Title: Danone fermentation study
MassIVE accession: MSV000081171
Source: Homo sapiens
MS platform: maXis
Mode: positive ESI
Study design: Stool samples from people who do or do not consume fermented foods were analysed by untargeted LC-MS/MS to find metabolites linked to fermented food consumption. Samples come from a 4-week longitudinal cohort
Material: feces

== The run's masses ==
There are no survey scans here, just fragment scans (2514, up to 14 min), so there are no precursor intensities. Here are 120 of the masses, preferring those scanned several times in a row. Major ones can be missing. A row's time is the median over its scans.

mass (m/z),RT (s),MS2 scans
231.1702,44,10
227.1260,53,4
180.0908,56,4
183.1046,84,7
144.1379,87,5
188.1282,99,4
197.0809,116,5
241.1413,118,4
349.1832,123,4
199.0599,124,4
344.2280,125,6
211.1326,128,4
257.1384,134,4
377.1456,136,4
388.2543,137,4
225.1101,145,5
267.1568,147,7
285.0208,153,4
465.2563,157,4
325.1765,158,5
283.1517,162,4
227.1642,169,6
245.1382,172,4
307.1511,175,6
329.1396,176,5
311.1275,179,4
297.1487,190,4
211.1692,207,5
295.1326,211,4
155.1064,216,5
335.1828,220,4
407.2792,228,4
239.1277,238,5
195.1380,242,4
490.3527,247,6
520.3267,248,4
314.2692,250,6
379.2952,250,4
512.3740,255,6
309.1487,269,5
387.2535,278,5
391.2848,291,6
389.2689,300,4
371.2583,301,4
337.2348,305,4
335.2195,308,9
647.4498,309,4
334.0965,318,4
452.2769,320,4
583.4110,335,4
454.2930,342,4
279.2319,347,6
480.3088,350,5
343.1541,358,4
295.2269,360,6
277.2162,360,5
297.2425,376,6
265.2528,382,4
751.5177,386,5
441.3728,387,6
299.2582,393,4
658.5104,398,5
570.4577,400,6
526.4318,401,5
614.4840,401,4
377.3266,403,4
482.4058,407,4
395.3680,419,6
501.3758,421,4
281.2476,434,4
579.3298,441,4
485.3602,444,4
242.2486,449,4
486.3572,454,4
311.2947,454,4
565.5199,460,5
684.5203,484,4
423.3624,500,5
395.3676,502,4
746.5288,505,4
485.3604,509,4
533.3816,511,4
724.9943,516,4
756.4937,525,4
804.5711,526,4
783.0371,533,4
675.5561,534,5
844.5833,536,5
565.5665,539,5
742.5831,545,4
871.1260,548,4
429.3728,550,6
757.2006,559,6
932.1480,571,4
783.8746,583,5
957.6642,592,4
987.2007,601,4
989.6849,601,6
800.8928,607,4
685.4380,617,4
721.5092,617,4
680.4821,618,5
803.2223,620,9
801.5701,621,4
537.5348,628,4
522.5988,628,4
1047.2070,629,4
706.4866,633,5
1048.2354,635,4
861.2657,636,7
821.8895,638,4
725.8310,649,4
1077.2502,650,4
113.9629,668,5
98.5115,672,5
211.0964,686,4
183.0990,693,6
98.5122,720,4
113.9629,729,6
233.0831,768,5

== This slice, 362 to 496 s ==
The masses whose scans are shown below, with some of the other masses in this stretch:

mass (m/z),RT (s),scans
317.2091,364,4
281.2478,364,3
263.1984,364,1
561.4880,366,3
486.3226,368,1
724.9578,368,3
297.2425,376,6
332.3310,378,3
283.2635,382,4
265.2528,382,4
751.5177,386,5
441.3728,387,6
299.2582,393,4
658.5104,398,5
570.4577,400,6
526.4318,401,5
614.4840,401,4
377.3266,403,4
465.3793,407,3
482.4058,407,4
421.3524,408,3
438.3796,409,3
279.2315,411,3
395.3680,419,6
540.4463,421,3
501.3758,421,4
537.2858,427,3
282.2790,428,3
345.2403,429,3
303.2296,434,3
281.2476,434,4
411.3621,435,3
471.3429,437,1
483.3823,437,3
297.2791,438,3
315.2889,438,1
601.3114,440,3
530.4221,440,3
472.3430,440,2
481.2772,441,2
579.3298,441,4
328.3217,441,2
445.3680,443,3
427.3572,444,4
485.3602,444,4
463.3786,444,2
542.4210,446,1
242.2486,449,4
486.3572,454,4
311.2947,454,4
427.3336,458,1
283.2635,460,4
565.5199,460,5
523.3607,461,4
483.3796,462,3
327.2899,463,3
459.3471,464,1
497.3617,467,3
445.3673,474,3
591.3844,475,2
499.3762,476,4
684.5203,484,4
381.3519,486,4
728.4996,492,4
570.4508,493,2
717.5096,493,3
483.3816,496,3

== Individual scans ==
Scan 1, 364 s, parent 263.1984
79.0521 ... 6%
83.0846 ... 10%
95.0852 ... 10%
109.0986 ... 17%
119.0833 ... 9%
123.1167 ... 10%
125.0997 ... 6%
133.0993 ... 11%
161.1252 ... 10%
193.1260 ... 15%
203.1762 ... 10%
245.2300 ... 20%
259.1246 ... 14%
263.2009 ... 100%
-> Mass differences fit C2H4O2 to 203.1762. Fragments with one fitting formula: 123.1167 C9H15+, 95.0852 C7H11+, 83.0846 C6H11+.

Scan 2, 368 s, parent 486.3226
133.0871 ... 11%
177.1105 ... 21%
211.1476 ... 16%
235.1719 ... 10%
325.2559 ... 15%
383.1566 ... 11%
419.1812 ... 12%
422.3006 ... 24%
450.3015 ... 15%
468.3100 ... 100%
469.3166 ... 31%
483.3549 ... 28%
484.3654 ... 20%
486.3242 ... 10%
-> Mass differences fit H2O to 468.3100.

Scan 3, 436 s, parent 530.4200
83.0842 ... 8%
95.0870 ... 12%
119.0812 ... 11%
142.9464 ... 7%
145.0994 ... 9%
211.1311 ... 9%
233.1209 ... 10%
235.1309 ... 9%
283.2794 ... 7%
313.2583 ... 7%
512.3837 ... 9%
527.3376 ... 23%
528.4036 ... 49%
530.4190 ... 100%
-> Ion formula probably C33H56NO4+.

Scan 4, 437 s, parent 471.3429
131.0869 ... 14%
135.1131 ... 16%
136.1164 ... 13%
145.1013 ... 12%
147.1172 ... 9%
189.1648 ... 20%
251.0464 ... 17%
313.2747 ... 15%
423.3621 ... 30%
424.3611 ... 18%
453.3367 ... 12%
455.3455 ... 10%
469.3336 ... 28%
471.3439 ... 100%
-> No annotation.

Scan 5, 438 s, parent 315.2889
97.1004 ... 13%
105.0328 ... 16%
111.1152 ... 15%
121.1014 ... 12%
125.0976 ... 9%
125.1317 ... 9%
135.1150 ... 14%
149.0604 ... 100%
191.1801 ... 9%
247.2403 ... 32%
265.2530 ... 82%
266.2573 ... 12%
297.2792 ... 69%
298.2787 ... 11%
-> Ion formula probably C19H39O3+. Another ion of the same compound would help confirm this.

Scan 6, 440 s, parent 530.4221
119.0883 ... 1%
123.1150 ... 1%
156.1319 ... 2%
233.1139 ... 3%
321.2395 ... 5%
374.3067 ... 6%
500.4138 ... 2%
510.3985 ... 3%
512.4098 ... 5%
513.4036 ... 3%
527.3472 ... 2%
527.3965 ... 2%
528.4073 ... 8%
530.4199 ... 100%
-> Ion formula probably C33H56NO4+. A better scan would help confirm this.

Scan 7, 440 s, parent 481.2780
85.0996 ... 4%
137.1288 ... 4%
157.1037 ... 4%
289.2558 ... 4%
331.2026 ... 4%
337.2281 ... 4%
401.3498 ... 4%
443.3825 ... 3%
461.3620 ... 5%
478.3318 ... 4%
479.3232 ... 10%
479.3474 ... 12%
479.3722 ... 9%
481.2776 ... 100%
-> Ion formula probably C24H42NaO8+. Another ion of the same compound would help confirm this.

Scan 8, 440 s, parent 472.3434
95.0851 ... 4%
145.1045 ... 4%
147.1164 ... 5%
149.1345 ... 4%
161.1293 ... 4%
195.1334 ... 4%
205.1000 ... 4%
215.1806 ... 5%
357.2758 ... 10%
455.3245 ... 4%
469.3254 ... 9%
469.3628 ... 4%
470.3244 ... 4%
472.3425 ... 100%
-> Fragments with one fitting formula: 147.1164 C11H15+, 95.0851 C7H11+.

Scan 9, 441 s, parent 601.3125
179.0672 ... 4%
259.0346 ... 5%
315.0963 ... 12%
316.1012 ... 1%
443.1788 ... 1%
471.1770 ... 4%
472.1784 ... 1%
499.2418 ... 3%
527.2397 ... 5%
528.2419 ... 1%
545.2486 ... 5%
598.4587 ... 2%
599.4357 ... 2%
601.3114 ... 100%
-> Likely formula C28H51O10P ([M+Na]+, ion C28H51NaO10P+).
Annotated peaks:
- 179.0672 C8H12NaO3+
- 315.0963 C12H21NaO6P+
- 443.1788 C19H33NaO8P+ (C9H18O2 lost)
- 601.3114 precursor

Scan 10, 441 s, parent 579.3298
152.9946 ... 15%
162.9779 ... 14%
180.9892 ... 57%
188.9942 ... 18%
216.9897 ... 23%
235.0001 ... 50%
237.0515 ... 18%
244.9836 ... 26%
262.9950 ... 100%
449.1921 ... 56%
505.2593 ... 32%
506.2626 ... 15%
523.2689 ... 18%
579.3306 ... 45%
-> Elutes with scan 9, and the two masses fit one molecule, C28H51O10P, as [M+Na]+ there and [M+H]+ here. That would make the ion C28H52O10P+.
Annotated peaks:
- 152.9946 C3H6O5P+
- 162.9779 C4H4O5P+
- 180.9892 C4H6O6P+
- 188.9942 C6H6O5P+
- 216.9897 C7H6O6P+
- 235.0001 C7H8O7P+
- 237.0515 C8H14O6P+
- 244.9836 C8H6O7P+
- 262.9950 C8H8O8P+
- 449.1921 C20H34O9P+ (C8H18O lost)
- 579.3306 precursor

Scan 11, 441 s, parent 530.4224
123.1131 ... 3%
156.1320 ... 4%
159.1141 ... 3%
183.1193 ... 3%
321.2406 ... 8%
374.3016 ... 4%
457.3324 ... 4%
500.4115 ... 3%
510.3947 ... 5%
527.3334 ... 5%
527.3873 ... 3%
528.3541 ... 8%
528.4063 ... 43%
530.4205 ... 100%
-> Ion formula probably C33H56NO4+. A better scan would help confirm this.

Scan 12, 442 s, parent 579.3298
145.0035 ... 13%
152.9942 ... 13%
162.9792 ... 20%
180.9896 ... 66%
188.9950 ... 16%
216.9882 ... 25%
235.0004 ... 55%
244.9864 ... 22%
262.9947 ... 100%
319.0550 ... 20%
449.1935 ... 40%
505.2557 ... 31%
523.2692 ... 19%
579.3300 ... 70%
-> Appears at about the same time as scan 9, and the two masses fit one molecule, C28H51O10P, as [M+Na]+ there and [M+H]+ here. The ion is then C28H52O10P+.
Annotated peaks:
- 145.0035 C5H6O3P+
- 152.9942 C3H6O5P+
- 162.9792 C4H4O5P+
- 180.9896 C4H6O6P+
- 216.9882 C7H6O6P+
- 262.9947 C8H8O8P+
- 505.2557 C24H42O9P+ (C4H10O lost)
- 579.3300 precursor

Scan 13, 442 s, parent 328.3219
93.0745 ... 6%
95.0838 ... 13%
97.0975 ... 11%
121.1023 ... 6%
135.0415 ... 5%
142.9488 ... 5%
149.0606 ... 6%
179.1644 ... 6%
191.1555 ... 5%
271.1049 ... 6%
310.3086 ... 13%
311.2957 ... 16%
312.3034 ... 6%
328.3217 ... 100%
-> Ion formula probably C20H42NO2+.

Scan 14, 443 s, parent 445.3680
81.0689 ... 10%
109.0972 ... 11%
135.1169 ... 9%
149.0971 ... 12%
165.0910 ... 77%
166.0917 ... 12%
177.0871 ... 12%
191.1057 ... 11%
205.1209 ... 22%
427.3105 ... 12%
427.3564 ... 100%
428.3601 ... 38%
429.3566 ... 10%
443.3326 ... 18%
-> Likely formula C29H48O3 ([M+H]+, ion C29H49O3+). Class: Prenol lipids.
Ranked candidates for C29H48O3 [M+H]+:
- Cc1c(C)c2c(c(C)c1O)CC(=O)C(C)(CCCC(C)CCCC(C)CCCC(C)C)O2 0.04
- Cc1c(C)c2c(c(C)c1O)CCC(C)(CCCC(C)CCCC(C)CCCC(C)C=O)O2 (in silico) 0.03
- Cc1c(C)c2c(c(C)c1O)CCC(C)(CCCC(C)CCCC(C)CCCC1(C)CO1)O2 (in silico) 0.03
- none of these 0.90
Annotated peaks:
- 81.0689 C6H9+
- 135.1169 C10H15+
- 165.0910 C10H13O2+
- 191.1057 C12H15O2+
- 205.1209 C13H17O2+
- 427.3564 C29H47O2+ (H2O lost)

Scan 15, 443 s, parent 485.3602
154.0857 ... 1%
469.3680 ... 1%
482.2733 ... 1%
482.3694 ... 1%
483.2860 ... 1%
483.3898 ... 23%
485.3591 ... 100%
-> Ion formula probably C31H49O4+. A better scan would help confirm this.

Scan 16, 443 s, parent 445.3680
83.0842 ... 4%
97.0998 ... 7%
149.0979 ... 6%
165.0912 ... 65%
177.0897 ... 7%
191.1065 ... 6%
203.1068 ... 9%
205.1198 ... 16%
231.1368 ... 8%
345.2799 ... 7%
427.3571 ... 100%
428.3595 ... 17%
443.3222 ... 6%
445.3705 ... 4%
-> Composition C29H49O3+; not identified further. A better scan would help confirm this.

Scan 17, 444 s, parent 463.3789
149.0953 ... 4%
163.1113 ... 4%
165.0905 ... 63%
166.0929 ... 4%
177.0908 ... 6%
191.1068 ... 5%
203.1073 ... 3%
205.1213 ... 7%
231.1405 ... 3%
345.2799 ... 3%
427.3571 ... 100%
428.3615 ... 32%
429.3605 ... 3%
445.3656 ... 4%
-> Composition C29H51O4+; not identified further.

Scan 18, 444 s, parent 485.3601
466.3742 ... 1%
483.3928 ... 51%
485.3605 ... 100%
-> Ion formula probably C31H49O4+. A better scan would help confirm this.

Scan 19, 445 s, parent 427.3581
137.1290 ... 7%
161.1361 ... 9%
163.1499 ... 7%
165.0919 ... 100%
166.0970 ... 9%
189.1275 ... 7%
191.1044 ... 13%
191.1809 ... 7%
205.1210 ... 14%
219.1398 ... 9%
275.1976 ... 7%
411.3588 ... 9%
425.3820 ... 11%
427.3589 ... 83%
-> Appears at about the same time as scan 14, and together they fit one molecule, C29H48O3, as [M+H]+ there and [M+H-H2O]+ here. Going by this scan only: Unknown.

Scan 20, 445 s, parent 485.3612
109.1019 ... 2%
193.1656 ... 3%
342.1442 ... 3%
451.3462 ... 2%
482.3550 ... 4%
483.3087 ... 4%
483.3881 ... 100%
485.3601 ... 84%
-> Ion formula probably C31H49O4+. A better scan would help confirm this.

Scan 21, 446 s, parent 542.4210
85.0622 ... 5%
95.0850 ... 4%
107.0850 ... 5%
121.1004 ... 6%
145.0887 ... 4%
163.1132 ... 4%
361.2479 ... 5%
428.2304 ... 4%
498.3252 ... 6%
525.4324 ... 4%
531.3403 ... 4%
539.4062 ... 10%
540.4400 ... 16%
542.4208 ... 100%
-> Fragments with one fitting formula: 121.1004 C9H13+, 107.0850 C8H11+, 95.0850 C7H11+.

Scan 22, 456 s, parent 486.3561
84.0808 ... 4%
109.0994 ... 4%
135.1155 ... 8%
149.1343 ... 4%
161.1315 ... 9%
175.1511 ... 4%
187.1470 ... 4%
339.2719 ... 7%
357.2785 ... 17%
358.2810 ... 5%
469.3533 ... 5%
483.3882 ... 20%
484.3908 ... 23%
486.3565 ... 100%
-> Fragments with one fitting formula: 161.1315 C12H17+, 84.0808 C5H10N+. Commonly read as 84.0808 (lysine or pipecolate immonium), though other structures fit.

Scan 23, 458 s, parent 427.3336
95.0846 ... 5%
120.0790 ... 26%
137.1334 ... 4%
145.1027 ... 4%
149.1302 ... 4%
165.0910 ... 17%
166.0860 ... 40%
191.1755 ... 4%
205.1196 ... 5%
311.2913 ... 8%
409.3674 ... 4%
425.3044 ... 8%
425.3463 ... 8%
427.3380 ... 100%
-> Fragments with one fitting formula: 166.0860 C9H12NO2+, 95.0846 C7H11+.

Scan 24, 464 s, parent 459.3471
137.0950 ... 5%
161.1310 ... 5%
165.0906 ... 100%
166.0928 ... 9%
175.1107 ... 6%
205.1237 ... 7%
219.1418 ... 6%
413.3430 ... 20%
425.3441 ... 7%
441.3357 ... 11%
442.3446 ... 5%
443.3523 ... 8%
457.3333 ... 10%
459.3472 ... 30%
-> Likely formula C29H46O4 ([M+H]+, ion C29H47O4+). Class: Prenol lipids.
Annotated peaks:
- 137.0950 C9H13O+
- 161.1310 C12H17+
- 165.0906 C10H13O2+
- 175.1107 C12H15O+
- 441.3357 C29H45O3+ (H2O lost)
- 459.3472 precursor

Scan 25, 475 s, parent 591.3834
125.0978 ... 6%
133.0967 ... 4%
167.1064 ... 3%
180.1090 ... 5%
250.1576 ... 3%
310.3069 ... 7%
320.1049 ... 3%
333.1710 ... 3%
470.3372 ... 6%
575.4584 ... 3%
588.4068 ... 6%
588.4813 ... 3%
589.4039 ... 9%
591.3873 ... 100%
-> Fragments with one fitting formula: 167.1064 C10H15O2+, 133.0967 C5H13N2O2+.

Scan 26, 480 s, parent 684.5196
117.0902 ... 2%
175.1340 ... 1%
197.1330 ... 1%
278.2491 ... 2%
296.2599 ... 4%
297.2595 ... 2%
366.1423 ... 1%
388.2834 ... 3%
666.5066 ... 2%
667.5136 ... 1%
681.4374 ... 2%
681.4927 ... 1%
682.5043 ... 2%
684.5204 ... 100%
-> Ion formula probably C42H70NO6+.

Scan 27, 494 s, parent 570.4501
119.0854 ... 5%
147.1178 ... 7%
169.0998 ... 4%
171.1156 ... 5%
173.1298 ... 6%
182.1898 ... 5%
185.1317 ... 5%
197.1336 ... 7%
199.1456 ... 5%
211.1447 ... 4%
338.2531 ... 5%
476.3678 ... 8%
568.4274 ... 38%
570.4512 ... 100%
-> Fragments with one fitting formula: 171.1156 C13H15+, 119.0854 C9H11+.

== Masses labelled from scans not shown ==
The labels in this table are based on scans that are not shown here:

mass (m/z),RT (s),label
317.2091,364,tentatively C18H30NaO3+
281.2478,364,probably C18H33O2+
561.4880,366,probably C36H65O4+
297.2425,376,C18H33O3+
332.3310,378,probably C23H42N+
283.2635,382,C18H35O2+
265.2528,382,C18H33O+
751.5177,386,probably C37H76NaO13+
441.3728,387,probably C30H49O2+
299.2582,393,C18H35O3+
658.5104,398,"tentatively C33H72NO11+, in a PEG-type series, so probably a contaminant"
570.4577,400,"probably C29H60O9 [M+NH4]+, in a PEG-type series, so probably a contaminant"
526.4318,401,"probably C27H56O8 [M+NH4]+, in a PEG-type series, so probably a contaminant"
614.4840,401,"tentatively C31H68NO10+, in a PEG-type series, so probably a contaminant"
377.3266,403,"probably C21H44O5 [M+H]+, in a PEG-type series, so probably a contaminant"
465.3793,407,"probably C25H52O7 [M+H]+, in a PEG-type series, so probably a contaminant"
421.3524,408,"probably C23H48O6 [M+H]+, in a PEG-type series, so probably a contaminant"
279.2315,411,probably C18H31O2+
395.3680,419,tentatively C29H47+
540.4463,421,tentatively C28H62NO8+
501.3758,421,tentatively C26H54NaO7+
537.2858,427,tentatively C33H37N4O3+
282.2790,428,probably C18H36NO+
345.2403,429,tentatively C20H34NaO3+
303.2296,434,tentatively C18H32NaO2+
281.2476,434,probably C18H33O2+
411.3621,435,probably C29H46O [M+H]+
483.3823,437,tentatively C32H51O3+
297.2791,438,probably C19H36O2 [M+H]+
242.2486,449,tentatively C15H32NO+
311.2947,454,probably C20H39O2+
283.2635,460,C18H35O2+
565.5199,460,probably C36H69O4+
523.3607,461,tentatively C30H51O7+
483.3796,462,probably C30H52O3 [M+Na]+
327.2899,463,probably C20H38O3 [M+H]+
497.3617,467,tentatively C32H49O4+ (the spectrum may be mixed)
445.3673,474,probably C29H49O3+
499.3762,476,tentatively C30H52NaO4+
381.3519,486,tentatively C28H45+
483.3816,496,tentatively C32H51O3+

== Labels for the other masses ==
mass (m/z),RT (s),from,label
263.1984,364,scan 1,unknown
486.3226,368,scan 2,unknown
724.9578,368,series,"probably a PEG-type polymer or detergent, in a series with steps of C2H4O"
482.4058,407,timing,"probably [M+NH4]+ of the molecule that gives 465.3793 (C25H52O7), in a PEG-type series, so probably a contaminant"
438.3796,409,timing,"probably [M+NH4]+ of the molecule that gives 421.3524 (C23H48O6), in a PEG-type series, so probably a contaminant"
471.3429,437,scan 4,unknown
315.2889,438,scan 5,tentatively C19H39O3+
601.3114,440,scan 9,probably C28H51O10P [M+Na]+
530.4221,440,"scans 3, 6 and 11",tentatively C33H56NO4+
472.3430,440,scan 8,unknown
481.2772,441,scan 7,tentatively C24H42NaO8+
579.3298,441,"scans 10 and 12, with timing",probably [M+H]+ of the molecule that gives 601.3114 (C28H51O10P)
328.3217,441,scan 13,tentatively C20H42NO2+
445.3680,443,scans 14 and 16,probably C29H48O3 [M+H]+
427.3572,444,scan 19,unknown
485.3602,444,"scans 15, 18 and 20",tentatively C31H49O4+
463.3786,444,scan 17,probably C29H51O4+
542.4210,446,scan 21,unknown
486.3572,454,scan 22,unknown
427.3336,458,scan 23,unknown
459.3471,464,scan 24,probably C29H46O4 [M+H]+
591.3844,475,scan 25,unknown
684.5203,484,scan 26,tentatively C42H70NO6+
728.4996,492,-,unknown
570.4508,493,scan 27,unknown
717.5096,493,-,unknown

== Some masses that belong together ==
- At 407 s, 2 masses probably come from one molecule, C25H52O7, in a PEG-type series, so probably a contaminant: 465.3793 [M+H]+ and 482.4058 [M+NH4]+.
- At 408 s, 2 masses probably come from one molecule, C23H48O6, in a PEG-type series, so probably a contaminant: 421.3524 [M+H]+ and 438.3796 [M+NH4]+.
- At 440 s, 2 masses probably come from one molecule, C28H51O10P: 601.3114 [M+Na]+ and 579.3298 [M+H]+.